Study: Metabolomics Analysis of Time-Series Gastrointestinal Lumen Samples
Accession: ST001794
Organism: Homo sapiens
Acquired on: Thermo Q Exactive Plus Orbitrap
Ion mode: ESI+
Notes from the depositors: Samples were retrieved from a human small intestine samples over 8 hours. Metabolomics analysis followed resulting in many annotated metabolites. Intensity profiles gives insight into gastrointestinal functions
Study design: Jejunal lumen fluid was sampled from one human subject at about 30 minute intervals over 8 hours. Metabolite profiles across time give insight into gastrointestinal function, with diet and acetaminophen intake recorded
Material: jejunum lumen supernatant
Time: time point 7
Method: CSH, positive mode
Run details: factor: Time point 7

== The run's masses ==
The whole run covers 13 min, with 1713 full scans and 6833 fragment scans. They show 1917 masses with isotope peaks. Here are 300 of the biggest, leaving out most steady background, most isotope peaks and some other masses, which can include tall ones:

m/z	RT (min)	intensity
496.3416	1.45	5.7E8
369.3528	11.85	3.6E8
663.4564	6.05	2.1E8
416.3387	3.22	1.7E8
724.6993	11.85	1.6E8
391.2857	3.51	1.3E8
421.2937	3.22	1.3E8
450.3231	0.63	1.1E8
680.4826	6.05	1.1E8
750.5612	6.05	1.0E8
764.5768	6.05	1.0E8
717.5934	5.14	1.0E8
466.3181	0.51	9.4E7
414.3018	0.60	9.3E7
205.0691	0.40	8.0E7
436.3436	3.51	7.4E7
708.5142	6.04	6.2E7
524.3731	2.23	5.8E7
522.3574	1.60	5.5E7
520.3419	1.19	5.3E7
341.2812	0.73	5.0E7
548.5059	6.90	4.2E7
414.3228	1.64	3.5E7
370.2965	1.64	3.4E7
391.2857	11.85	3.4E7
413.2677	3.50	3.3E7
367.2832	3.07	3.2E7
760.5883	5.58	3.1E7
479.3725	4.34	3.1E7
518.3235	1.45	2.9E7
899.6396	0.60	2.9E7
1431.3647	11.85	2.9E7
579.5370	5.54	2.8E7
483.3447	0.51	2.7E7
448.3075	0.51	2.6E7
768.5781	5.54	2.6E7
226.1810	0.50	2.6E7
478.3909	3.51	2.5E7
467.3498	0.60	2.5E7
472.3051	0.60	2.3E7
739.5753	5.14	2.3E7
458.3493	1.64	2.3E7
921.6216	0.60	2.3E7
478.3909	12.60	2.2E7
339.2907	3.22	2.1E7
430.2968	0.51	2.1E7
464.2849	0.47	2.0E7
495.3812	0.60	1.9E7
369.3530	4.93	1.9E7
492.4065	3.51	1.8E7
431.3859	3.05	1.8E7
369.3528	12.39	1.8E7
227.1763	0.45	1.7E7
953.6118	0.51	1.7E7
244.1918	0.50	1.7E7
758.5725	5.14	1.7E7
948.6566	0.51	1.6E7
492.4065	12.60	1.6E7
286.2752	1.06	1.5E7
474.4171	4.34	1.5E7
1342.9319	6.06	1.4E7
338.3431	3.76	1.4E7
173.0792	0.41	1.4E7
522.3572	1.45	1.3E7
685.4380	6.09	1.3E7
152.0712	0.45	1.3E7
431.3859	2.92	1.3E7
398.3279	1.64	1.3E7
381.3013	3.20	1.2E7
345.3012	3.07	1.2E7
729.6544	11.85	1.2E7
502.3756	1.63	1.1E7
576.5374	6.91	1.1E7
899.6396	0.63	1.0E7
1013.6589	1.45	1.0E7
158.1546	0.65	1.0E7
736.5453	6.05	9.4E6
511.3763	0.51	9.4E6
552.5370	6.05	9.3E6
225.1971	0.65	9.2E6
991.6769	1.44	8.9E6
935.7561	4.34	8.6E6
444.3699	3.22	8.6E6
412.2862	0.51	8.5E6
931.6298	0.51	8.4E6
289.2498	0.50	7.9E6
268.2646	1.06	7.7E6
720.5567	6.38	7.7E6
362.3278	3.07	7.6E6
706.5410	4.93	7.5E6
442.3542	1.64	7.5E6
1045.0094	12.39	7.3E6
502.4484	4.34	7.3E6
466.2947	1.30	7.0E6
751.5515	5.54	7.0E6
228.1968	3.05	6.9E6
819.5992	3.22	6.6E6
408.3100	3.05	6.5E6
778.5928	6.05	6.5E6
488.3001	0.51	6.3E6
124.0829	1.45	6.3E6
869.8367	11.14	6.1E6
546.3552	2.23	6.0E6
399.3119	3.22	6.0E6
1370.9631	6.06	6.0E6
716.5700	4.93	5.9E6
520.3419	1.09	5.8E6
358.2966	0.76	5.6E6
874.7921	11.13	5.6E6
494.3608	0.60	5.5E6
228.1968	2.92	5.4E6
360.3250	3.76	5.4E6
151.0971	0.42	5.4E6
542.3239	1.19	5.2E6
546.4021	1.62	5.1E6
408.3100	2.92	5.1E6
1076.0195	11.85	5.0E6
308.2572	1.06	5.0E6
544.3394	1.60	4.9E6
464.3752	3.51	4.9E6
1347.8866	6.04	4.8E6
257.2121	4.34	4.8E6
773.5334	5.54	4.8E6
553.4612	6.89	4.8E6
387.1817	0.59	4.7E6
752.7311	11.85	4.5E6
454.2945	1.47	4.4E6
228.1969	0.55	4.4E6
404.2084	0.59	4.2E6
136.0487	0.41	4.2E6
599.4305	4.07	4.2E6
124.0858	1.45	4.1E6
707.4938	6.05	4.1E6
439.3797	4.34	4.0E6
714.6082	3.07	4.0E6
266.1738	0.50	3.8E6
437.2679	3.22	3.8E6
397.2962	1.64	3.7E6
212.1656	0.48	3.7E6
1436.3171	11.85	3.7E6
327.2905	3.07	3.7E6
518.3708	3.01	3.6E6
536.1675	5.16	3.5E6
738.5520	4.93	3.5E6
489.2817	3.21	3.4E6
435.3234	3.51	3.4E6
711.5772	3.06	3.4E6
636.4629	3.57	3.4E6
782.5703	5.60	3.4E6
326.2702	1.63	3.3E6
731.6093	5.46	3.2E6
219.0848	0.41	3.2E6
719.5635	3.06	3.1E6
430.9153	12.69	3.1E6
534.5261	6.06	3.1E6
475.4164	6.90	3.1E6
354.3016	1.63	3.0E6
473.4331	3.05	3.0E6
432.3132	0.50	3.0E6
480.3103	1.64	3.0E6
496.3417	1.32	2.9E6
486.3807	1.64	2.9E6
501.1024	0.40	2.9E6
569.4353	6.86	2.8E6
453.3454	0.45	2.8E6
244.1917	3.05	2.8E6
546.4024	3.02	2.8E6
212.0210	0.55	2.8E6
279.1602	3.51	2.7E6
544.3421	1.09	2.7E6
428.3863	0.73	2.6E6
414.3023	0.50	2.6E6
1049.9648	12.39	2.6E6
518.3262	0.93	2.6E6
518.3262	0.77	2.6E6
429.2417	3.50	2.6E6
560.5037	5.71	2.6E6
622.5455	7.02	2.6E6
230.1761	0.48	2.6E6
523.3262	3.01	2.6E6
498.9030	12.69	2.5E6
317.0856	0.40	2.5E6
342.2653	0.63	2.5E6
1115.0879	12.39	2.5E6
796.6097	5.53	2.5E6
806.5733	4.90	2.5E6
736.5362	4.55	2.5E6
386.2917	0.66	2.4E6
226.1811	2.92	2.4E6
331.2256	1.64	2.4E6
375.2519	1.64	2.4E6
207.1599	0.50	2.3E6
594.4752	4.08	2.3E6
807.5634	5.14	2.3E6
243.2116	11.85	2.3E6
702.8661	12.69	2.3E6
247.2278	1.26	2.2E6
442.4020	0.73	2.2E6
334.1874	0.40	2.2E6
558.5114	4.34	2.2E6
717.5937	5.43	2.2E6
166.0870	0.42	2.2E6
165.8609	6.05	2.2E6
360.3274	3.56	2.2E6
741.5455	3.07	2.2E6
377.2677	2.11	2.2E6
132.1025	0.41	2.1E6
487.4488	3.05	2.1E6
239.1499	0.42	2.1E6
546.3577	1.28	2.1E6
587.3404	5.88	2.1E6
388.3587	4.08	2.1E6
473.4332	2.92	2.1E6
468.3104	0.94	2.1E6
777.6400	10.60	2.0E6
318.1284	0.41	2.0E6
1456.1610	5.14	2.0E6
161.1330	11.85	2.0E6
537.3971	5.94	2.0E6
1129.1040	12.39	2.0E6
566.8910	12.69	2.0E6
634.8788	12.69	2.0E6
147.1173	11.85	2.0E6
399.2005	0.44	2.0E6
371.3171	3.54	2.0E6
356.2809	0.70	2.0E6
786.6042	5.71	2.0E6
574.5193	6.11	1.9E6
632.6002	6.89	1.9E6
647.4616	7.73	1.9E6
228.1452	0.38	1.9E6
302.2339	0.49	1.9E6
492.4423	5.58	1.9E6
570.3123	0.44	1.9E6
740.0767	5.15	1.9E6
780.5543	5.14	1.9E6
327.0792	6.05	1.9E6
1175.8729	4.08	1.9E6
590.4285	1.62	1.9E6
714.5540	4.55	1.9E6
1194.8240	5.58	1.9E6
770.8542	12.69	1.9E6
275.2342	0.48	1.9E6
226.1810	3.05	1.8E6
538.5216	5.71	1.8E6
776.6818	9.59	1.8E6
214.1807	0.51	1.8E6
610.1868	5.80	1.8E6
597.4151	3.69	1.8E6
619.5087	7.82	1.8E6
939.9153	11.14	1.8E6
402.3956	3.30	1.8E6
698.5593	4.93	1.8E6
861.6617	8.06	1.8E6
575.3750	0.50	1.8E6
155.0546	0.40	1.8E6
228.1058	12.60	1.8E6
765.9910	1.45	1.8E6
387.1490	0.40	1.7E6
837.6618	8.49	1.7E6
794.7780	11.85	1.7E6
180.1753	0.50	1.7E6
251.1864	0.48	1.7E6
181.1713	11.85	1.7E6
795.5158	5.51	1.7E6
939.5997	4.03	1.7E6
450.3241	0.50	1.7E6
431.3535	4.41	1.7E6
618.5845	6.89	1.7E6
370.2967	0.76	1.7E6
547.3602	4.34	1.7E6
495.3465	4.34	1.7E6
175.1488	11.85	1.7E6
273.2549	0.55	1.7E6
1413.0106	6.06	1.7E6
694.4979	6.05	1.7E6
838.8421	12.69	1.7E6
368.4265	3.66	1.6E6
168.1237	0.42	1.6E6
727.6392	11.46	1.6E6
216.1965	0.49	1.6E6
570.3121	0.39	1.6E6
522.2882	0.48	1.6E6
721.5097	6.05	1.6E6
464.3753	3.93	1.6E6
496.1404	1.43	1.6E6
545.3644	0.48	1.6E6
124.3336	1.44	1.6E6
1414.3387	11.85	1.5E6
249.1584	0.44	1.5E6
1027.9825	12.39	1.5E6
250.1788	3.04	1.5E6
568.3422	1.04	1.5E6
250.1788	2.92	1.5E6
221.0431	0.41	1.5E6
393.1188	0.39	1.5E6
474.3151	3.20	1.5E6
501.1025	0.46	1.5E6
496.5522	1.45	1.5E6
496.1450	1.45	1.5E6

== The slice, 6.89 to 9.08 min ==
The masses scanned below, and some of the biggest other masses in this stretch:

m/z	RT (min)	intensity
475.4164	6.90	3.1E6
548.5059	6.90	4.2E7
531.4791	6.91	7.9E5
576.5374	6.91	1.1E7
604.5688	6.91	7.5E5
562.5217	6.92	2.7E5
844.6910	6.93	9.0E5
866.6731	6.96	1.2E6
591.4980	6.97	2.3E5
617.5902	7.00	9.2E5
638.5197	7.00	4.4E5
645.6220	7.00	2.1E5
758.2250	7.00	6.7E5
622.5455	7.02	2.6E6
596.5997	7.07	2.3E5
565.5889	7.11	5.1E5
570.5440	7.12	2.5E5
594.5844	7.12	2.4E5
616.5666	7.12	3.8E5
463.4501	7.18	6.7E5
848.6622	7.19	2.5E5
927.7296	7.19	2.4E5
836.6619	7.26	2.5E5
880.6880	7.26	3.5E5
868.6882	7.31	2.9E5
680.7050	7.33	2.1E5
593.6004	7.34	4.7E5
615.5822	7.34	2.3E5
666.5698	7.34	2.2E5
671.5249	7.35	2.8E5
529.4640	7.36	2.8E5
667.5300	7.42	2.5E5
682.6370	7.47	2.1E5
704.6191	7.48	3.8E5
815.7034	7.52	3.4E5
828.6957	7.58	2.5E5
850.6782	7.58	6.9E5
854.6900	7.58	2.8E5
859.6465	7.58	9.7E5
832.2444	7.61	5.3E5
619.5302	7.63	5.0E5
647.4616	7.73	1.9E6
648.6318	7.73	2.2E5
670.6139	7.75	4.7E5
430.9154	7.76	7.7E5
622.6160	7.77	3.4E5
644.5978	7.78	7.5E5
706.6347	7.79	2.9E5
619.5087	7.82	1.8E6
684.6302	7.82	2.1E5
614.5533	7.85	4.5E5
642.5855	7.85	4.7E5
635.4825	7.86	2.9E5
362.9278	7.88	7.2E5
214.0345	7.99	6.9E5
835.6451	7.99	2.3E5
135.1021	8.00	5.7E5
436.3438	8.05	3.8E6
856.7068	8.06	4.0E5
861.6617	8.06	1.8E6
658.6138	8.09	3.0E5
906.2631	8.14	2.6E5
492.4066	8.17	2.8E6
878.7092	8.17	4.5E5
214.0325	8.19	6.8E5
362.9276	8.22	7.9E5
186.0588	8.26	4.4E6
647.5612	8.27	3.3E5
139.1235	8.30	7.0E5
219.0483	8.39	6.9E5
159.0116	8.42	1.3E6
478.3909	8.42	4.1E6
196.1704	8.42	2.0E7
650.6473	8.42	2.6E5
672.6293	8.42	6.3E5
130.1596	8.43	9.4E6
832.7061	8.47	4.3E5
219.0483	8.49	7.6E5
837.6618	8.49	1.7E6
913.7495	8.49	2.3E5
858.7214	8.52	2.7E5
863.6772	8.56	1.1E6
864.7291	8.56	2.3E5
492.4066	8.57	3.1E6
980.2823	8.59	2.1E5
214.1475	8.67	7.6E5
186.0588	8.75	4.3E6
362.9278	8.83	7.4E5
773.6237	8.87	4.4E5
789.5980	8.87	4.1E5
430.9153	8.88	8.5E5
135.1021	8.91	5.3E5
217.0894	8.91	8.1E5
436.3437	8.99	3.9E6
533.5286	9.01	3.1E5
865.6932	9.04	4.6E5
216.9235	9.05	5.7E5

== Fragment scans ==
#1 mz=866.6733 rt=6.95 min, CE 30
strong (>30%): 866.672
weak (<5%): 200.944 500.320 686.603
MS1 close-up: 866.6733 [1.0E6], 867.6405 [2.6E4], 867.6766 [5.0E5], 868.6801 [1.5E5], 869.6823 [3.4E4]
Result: [M+Na]+ of HexCer 42:1;O4, C48H93NO10. This ion alone may not settle the call.
Peaks:
866.672: C48H93NNaO10+ precursor
500.320: C24H47NNaO8+

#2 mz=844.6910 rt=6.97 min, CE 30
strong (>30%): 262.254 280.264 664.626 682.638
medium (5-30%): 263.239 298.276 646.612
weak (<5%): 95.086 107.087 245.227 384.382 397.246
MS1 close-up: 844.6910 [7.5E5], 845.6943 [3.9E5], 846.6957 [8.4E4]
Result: Comes out with scan 1, and together they fit one molecule, C48H93NO10, as [M+Na]+ there and [M+H]+ here. So this ion is probably C48H94NO10+.
Peaks:
682.638: C42H84NO5+
664.626: C42H82NO4+
298.276: C18H36NO2+
280.264: C18H34NO+
263.239: C18H31O+
262.254: C18H32N+

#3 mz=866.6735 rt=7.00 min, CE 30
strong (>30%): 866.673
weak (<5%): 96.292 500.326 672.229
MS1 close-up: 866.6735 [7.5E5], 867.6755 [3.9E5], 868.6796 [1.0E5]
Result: Composition C48H93NNaO10+; not identified further. This ion alone may not settle the call.

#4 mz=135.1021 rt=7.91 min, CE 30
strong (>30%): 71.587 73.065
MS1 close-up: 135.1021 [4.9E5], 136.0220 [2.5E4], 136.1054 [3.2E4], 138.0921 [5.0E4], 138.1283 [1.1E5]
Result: Ion C6H15O3+, likely [M+H]+ of C6H14O3; structure open. This scan alone may not settle the call.
Peaks:
73.065: C4H9O+
Chance of each structure for C6H14O3 [M+H]+:
2-(2-Ethoxyethoxy)ethanol, CCOCCOCCO (0.28)
none of these (0.72)

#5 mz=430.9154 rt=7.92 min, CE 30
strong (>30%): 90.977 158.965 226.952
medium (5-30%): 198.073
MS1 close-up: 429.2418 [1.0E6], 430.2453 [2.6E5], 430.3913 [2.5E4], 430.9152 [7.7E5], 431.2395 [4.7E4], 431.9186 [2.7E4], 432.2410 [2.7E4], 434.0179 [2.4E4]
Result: Likely salt cluster ion.

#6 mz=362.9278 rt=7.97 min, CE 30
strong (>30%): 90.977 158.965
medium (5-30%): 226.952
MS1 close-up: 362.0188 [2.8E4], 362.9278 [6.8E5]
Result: Likely salt cluster ion.

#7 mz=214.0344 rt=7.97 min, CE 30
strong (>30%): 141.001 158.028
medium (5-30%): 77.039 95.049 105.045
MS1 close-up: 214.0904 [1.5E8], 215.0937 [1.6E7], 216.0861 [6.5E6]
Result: No confident formula. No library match. The spectrum may be mixed.

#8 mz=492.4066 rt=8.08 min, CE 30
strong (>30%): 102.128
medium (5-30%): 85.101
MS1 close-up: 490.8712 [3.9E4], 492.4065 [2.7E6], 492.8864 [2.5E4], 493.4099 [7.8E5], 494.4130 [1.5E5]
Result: Tentative composition C30H54NO4+.
Peaks:
102.128: C6H16N+
85.101: C6H13+

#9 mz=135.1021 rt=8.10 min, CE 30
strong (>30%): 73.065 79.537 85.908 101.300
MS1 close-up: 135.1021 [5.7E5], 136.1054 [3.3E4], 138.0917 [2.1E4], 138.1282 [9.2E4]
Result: Composition C6H15O3+; not identified further. This scan alone may not settle the call. Much of the strong signal is not assigned to this ion.

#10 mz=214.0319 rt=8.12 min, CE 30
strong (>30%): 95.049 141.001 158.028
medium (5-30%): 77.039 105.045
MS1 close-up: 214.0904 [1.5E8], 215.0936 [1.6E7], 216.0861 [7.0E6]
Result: No confident formula. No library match. The spectrum may be mixed.

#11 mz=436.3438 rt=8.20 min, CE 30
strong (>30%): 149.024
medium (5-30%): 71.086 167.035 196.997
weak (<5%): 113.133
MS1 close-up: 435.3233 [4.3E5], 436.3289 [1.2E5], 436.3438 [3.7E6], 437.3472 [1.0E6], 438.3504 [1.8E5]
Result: Ion C26H46NO4+, likely [M+NH4]+ of C26H42O4; structure open. Class: Benzene and substituted derivatives.
Peaks:
167.035: C8H7O4+
149.024: C8H5O3+
113.133: C8H17+
71.086: C5H11+
Chance of each structure for C26H42O4 [M+NH4]+:
Dinonyl phthalate, CCCCCCCCCOC(=O)c1ccccc1C(=O)OCCCCCCCCC (0.11)
Octyl decyl phthalate, CCCCCCCCCCOC(=O)c1ccccc1C(=O)OCCCCCCCC (0.05)
1-O-heptyl 2-O-undecyl benzene-1,2-dicarboxylate, CCCCCCCCCCCOC(=O)c1ccccc1C(=O)OCCCCCCC (0.04)
bis(2-ethylheptyl) benzene-1,2-dicarboxylate, CCCCCC(CC)COC(=O)c1ccccc1C(=O)OCC(CC)CCCCC (0.03)
none of these (0.77)

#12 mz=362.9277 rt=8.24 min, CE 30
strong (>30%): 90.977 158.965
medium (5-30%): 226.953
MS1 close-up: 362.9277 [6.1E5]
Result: Likely salt cluster ion.

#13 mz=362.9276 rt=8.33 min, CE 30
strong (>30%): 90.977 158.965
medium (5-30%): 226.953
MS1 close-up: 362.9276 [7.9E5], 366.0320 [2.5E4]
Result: Likely salt cluster ion.

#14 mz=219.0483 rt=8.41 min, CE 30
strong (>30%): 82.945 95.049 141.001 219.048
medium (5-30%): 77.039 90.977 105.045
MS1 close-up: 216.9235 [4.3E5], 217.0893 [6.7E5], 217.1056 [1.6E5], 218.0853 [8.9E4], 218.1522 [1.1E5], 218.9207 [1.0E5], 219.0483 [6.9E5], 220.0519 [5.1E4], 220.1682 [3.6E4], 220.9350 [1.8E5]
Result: C12H10O2S, seen as [M+H]+; assigned to Diphenylsulfone, O=S(=O)(c1ccccc1)c1ccccc1. Class: Benzene and substituted derivatives.
Peaks:
219.048: C12H11O2S+ precursor
141.001: C6H5O2S+ from *S(=O)(=O)c1ccccc1
95.049: C6H7O+
77.039: C6H5+ phenyl
Chance of each structure for C12H10O2S [M+H]+:
Diphenylsulfone, O=S(=O)(c1ccccc1)c1ccccc1 (0.91)
none of these (0.09)

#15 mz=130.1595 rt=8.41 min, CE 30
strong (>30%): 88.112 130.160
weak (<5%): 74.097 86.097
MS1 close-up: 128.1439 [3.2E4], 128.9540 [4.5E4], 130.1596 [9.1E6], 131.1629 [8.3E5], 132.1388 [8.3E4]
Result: Composition C8H20N+; not identified further. Class: Organonitrogen compounds.
Peaks:
130.160: C8H20N+ precursor
88.112: C5H14N+
74.097: C4H12N+

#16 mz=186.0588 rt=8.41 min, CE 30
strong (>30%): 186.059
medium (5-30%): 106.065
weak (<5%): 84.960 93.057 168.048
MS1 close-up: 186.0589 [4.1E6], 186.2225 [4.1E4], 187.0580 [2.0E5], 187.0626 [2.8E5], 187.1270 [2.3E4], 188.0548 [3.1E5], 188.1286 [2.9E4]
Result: Tentative composition C8H12NO2S+. This spectrum alone may not be enough to confirm it.
Peaks:
186.059: C8H12NO2S+ precursor
168.048: C8H10NOS+
106.065: C7H8N+
93.057: C6H7N+•

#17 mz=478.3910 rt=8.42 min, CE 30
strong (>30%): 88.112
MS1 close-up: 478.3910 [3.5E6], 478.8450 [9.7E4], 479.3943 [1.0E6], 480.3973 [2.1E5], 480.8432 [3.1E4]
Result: Composition C29H52NO4+; not identified further.
Peaks:
88.112: C5H14N+

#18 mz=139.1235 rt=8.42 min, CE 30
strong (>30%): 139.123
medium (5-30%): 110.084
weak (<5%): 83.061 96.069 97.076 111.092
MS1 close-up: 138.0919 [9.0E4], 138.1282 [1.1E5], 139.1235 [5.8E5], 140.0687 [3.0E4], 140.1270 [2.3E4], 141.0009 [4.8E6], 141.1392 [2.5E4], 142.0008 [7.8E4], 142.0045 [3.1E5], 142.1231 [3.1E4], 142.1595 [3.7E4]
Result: Ion C8H15N2+, likely [M+H]+ of C8H14N2; structure open.
Peaks:
139.123: C8H15N2+ precursor
111.092: C6H11N2+
97.076: C5H9N2+
83.061: C4H7N2+

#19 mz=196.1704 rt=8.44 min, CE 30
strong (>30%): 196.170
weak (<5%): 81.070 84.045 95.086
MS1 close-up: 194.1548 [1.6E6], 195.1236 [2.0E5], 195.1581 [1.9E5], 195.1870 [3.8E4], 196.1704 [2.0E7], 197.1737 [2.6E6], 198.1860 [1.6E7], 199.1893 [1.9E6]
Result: Composition C12H22NO+; not identified further.
Peaks:
196.170: C12H22NO+ precursor
95.086: C7H11+
84.045: C4H6NO+
81.070: C6H9+

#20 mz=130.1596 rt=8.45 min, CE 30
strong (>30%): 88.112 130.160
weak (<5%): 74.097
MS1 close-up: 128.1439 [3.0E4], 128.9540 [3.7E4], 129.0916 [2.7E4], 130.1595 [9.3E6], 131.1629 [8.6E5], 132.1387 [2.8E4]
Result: Composition C8H20N+; not identified further.
Peaks:
130.160: C8H20N+ precursor
88.112: C5H14N+
74.097: C4H12N+

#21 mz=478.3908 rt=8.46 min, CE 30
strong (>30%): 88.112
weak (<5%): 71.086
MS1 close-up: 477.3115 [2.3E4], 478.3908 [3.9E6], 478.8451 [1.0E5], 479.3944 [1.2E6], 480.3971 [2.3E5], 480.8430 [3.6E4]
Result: Composition C29H52NO4+; not identified further.
Peaks:
88.112: C5H14N+

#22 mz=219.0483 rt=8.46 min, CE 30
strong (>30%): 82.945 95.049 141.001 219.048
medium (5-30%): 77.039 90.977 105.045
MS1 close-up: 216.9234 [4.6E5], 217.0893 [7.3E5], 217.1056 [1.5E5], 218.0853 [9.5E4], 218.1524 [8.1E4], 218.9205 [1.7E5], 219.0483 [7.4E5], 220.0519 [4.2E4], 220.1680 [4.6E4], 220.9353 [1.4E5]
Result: C12H10O2S, seen as [M+H]+; assigned to Diphenylsulfone, O=S(=O)(c1ccccc1)c1ccccc1. Class: Benzene and substituted derivatives.
Peaks:
219.048: C12H11O2S+ precursor
141.001: C6H5O2S+ from *S(=O)(=O)c1ccccc1
95.049: C6H7O+
77.039: C6H5+ phenyl
Chance of each structure for C12H10O2S [M+H]+:
Diphenylsulfone, O=S(=O)(c1ccccc1)c1ccccc1 (0.91)
none of these (0.09)

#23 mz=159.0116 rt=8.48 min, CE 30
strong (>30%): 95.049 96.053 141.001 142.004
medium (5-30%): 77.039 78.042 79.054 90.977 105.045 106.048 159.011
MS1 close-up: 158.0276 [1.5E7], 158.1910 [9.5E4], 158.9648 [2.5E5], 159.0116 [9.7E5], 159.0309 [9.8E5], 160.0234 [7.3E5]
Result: Composition C6H7O3S+; not identified further. Much of the strong signal is not assigned to this ion. The spectrum may be mixed.

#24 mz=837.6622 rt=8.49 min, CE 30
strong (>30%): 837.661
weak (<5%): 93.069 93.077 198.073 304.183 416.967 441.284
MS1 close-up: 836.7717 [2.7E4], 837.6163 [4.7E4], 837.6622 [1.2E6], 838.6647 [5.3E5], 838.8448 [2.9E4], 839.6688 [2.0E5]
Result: [M+Na]+ of C51H90O7; probably Sitoindoside I, CCCCCCCCCCCCCCCC(=O)OCC1OC(OC2CCC3(C)C(=CCC4C3CCC3(C)C(C(C)CCC(CC)C(C)C)CCC43)C2)C(O)C(O)C1O or a near isomer. Class: Steroids and steroid derivatives.
Peaks:
837.661: C51H90NaO7+ precursor
441.284: C22H42NaO7+
304.183: C22H24O+•
93.069: C7H9+
Chance of each structure for C51H90O7 [M+Na]+:
Sitoindoside I, CCCCCCCCCCCCCCCC(=O)OCC1OC(OC2CCC3(C)C(=CCC4C3CCC3(C)C(C(C)CCC(CC)C(C)C)CCC43)C2)C(O)C(O)C1O (0.32)
CCCCCCCCCCCCCCCC(=O)OC1C(OC2CCC3(C)C(=CCC4C3CCC3(C)C(C(C)CCC(CC)C(C)C)CCC43)C2)OC(CO)C(O)C1O (0.06)
CCCCCCCCCCCCCCCC(=O)OC1C(CO)OC(OC2CCC3(C)C(=CCC4C3CCC3(C)C(C(C)CCC(CC)C(C)C)CCC43)C2)C(O)C1O (0.05)
CCCCCCCCCCCCCCCC(=O)OC1C(O)C(CO)OC(OC2CCC3(C)C(=CCC4C3CCC3(C)C(C(C)CCC(CC)C(C)C)CCC43)C2)C1O (0.04)
CCC(CCC(C)C1CCC2C3CC=C4CC(OC5OC(COC(=O)CCCCCCCCCCCCC(C)C)C(O)C(O)C5O)CCC4(C)C3CCC12C)C(C)C (0.04)
none of these (0.49)

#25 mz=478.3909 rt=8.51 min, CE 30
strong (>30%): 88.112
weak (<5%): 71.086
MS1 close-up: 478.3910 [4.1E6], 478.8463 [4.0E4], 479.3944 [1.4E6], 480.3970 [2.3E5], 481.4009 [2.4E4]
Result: Tentative composition C29H52NO4+.
Peaks:
88.112: C5H14N+

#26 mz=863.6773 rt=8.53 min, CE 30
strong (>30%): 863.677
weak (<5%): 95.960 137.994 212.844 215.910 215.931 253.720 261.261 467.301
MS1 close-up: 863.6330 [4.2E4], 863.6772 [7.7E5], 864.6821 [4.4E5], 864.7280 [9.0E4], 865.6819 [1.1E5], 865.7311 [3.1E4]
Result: Tentative composition C53H92NaO7+. This ion alone may not settle the call.

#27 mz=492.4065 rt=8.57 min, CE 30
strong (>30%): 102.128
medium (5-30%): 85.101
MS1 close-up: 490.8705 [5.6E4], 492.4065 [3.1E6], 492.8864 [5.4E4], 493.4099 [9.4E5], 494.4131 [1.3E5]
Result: Tentative composition C30H54NO4+.
Peaks:
85.101: C6H13+

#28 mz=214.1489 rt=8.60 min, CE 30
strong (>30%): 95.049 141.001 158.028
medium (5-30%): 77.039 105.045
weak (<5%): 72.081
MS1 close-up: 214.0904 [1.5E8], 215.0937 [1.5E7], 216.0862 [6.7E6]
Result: No confident formula. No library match. The spectrum may be mixed.

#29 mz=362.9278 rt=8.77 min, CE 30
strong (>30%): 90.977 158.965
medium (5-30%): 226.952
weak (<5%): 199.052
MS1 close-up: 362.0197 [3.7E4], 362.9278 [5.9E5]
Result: Likely salt cluster ion.

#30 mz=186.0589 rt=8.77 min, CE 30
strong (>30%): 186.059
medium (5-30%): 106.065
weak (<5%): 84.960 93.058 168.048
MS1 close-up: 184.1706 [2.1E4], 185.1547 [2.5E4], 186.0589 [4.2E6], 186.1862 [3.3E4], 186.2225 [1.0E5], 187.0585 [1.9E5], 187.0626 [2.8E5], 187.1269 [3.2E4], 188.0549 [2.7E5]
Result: Tentative composition C8H12NO2S+.
Peaks:
186.059: C8H12NO2S+ precursor
168.048: C8H10NOS+
106.065: C7H8N+
93.058: C6H7N+•

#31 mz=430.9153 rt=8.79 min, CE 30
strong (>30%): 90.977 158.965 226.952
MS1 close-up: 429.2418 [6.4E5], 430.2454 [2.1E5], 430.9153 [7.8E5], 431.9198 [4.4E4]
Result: Likely salt cluster ion.

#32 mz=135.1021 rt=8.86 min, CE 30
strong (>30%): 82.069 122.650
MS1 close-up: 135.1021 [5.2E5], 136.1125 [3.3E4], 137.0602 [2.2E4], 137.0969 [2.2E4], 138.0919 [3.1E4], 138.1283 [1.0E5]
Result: Composition C6H15O3+; not identified further. This scan alone may not settle the call. Much of the strong signal is not assigned to this ion.

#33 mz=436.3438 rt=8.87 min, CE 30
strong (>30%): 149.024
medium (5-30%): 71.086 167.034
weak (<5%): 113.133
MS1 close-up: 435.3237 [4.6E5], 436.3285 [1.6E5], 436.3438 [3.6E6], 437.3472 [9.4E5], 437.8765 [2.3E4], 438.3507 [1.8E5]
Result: Ion C26H46NO4+, likely [M+NH4]+ of C26H42O4; structure open. Class: Benzene and substituted derivatives.
Peaks:
167.034: C8H7O4+
149.024: C8H5O3+
71.086: C5H11+
Chance of each structure for C26H42O4 [M+NH4]+:
Dinonyl phthalate, CCCCCCCCCOC(=O)c1ccccc1C(=O)OCCCCCCCCC (0.11)
Octyl decyl phthalate, CCCCCCCCCCOC(=O)c1ccccc1C(=O)OCCCCCCCC (0.05)
1-O-heptyl 2-O-undecyl benzene-1,2-dicarboxylate, CCCCCCCCCCCOC(=O)c1ccccc1C(=O)OCCCCCCC (0.04)
bis(2-ethylheptyl) benzene-1,2-dicarboxylate, CCCCCC(CC)COC(=O)c1ccccc1C(=O)OCC(CC)CCCCC (0.03)
none of these (0.77)

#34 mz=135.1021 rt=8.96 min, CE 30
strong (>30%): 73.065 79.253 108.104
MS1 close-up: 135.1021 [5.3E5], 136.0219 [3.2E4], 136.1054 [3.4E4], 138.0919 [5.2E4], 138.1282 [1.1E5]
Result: Ion C6H15O3+, likely [M+H]+ of C6H14O3; structure open. Class: Organooxygen compounds. This scan alone may not settle the call.
Peaks:
73.065: C4H9O+
Chance of each structure for C6H14O3 [M+H]+:
2-(2-Ethoxyethoxy)ethanol, CCOCCOCCO (0.28)
none of these (0.72)

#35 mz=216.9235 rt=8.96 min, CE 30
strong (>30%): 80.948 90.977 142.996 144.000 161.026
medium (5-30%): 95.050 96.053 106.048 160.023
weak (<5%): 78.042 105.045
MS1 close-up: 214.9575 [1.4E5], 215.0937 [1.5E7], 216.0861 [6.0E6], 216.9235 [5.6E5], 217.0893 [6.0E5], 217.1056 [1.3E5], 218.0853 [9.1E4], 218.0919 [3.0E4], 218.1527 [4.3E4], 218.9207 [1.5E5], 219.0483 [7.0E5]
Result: Probably not a sample metabolite as such: salt cluster ion, C2O2ClF3Na3+. The spectrum may be mixed.

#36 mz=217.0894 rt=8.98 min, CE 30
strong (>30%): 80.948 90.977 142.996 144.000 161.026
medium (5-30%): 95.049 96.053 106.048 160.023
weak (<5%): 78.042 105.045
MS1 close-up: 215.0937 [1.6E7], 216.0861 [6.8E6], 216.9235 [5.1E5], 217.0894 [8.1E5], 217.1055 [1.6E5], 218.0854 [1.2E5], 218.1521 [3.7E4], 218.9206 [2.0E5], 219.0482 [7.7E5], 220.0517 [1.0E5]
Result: Precursor loses C4H8 to 161.026. Fragments with one fitting formula: 95.049 C6H7O+. No confident formula. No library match.

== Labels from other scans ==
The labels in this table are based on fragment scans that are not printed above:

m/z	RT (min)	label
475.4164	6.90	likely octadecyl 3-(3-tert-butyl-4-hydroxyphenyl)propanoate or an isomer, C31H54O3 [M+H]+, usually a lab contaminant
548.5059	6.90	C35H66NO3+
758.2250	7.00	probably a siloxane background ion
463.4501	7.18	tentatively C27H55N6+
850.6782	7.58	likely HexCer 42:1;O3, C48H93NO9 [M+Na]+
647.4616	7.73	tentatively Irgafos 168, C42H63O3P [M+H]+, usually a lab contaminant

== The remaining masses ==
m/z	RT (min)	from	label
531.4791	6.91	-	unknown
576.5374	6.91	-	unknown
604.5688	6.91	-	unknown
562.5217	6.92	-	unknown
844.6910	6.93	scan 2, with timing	probably [M+H]+ of the molecule that gives 866.6731 (likely HexCer 42:1;O4)
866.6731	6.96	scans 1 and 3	likely HexCer 42:1;O4, C48H93NO10 [M+Na]+
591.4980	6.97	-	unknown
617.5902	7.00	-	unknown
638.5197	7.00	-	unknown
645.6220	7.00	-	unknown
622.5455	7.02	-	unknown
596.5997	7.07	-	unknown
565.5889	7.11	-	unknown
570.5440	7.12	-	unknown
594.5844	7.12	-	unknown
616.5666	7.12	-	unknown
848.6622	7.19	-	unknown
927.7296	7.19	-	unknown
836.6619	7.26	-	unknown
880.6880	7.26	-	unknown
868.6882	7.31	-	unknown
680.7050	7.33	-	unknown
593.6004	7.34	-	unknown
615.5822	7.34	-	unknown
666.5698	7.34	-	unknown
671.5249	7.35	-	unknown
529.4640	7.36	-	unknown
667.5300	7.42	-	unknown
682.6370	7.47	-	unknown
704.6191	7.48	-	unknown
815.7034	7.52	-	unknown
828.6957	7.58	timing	probably [M+H]+ of the molecule that gives 850.6782 (likely HexCer 42:1;O3)
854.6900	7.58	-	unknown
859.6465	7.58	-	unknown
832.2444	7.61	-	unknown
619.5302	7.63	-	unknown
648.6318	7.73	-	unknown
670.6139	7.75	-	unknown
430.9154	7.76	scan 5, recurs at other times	probably a salt cluster ion (perhaps background, or a peak's tail)
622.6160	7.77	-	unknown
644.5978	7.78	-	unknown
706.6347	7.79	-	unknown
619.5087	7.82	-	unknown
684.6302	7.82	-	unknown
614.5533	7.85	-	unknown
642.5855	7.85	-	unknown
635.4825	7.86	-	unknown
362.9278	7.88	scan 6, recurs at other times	probably a salt cluster ion (perhaps background, or a peak's tail)
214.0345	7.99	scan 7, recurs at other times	unknown (perhaps background, or a peak's tail)
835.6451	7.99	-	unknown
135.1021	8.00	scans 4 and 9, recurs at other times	probably C6H14O3 [M+H]+ (perhaps background, or a peak's tail)
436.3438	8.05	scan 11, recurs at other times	probably C26H42O4 [M+NH4]+ (perhaps background, or a peak's tail)
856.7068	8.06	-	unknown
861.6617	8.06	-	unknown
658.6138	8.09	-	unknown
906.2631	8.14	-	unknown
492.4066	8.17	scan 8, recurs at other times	tentatively C30H54NO4+ (perhaps background, or a peak's tail)
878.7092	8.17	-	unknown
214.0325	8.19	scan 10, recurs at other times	unknown (perhaps background, or a peak's tail)
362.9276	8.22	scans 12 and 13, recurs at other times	probably a salt cluster ion (perhaps background, or a peak's tail)
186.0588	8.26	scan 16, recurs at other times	tentatively C8H12NO2S+ (perhaps background, or a peak's tail)
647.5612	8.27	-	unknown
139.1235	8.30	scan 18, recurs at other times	probably C8H14N2 [M+H]+ (perhaps background, or a peak's tail)
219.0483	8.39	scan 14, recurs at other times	Diphenylsulfone, C12H10O2S [M+H]+, usually a lab contaminant (perhaps background, or a peak's tail)
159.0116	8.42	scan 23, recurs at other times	probably C6H7O3S+ (the spectrum may be mixed) (perhaps background, or a peak's tail)
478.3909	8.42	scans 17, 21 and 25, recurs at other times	C29H52NO4+ (perhaps background, or a peak's tail)
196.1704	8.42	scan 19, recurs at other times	C12H22NO+ (perhaps background, or a peak's tail)
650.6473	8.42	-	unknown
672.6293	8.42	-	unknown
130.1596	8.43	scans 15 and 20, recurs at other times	C8H20N+ (perhaps background, or a peak's tail)
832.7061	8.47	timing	probably [M+NH4]+ of the molecule that gives 837.6618 (likely Sitoindoside I or an isomer)
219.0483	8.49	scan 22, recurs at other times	Diphenylsulfone, C12H10O2S [M+H]+, usually a lab contaminant (perhaps background, or a peak's tail)
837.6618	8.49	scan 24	likely Sitoindoside I or an isomer, C51H90O7 [M+Na]+
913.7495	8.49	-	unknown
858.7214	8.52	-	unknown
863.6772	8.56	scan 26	tentatively C53H92NaO7+
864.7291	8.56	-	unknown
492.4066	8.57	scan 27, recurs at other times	tentatively C30H54NO4+ (perhaps background, or a peak's tail)
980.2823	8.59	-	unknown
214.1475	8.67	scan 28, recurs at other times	unknown (perhaps background, or a peak's tail)
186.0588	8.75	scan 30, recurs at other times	tentatively C8H12NO2S+ (perhaps background, or a peak's tail)
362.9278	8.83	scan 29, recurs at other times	probably a salt cluster ion (perhaps background, or a peak's tail)
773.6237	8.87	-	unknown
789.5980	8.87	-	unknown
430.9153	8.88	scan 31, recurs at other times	probably a salt cluster ion (perhaps background, or a peak's tail)
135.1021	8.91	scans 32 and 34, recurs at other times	probably C6H14O3 [M+H]+ (perhaps background, or a peak's tail)
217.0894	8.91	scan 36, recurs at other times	unknown (perhaps background, or a peak's tail)
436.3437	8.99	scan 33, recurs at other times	probably C26H42O4 [M+NH4]+ (perhaps background, or a peak's tail)
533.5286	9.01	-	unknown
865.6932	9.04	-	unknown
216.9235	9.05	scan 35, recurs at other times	probably a salt cluster ion (perhaps background, or a peak's tail)

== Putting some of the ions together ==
- At 6.96 min, 2 masses probably come from one molecule, likely HexCer 42:1;O4 (C48H93NO10): 866.6731 [M+Na]+ and 844.6910 [M+H]+.
- At 7.58 min, 2 masses probably come from one molecule, likely HexCer 42:1;O3 (C48H93NO9): 850.6782 [M+Na]+ and 828.6957 [M+H]+.
- At 8.49 min, 2 masses probably come from one molecule, likely Sitoindoside I or an isomer (C51H90O7): 837.6618 [M+Na]+ and 832.7061 [M+NH4]+.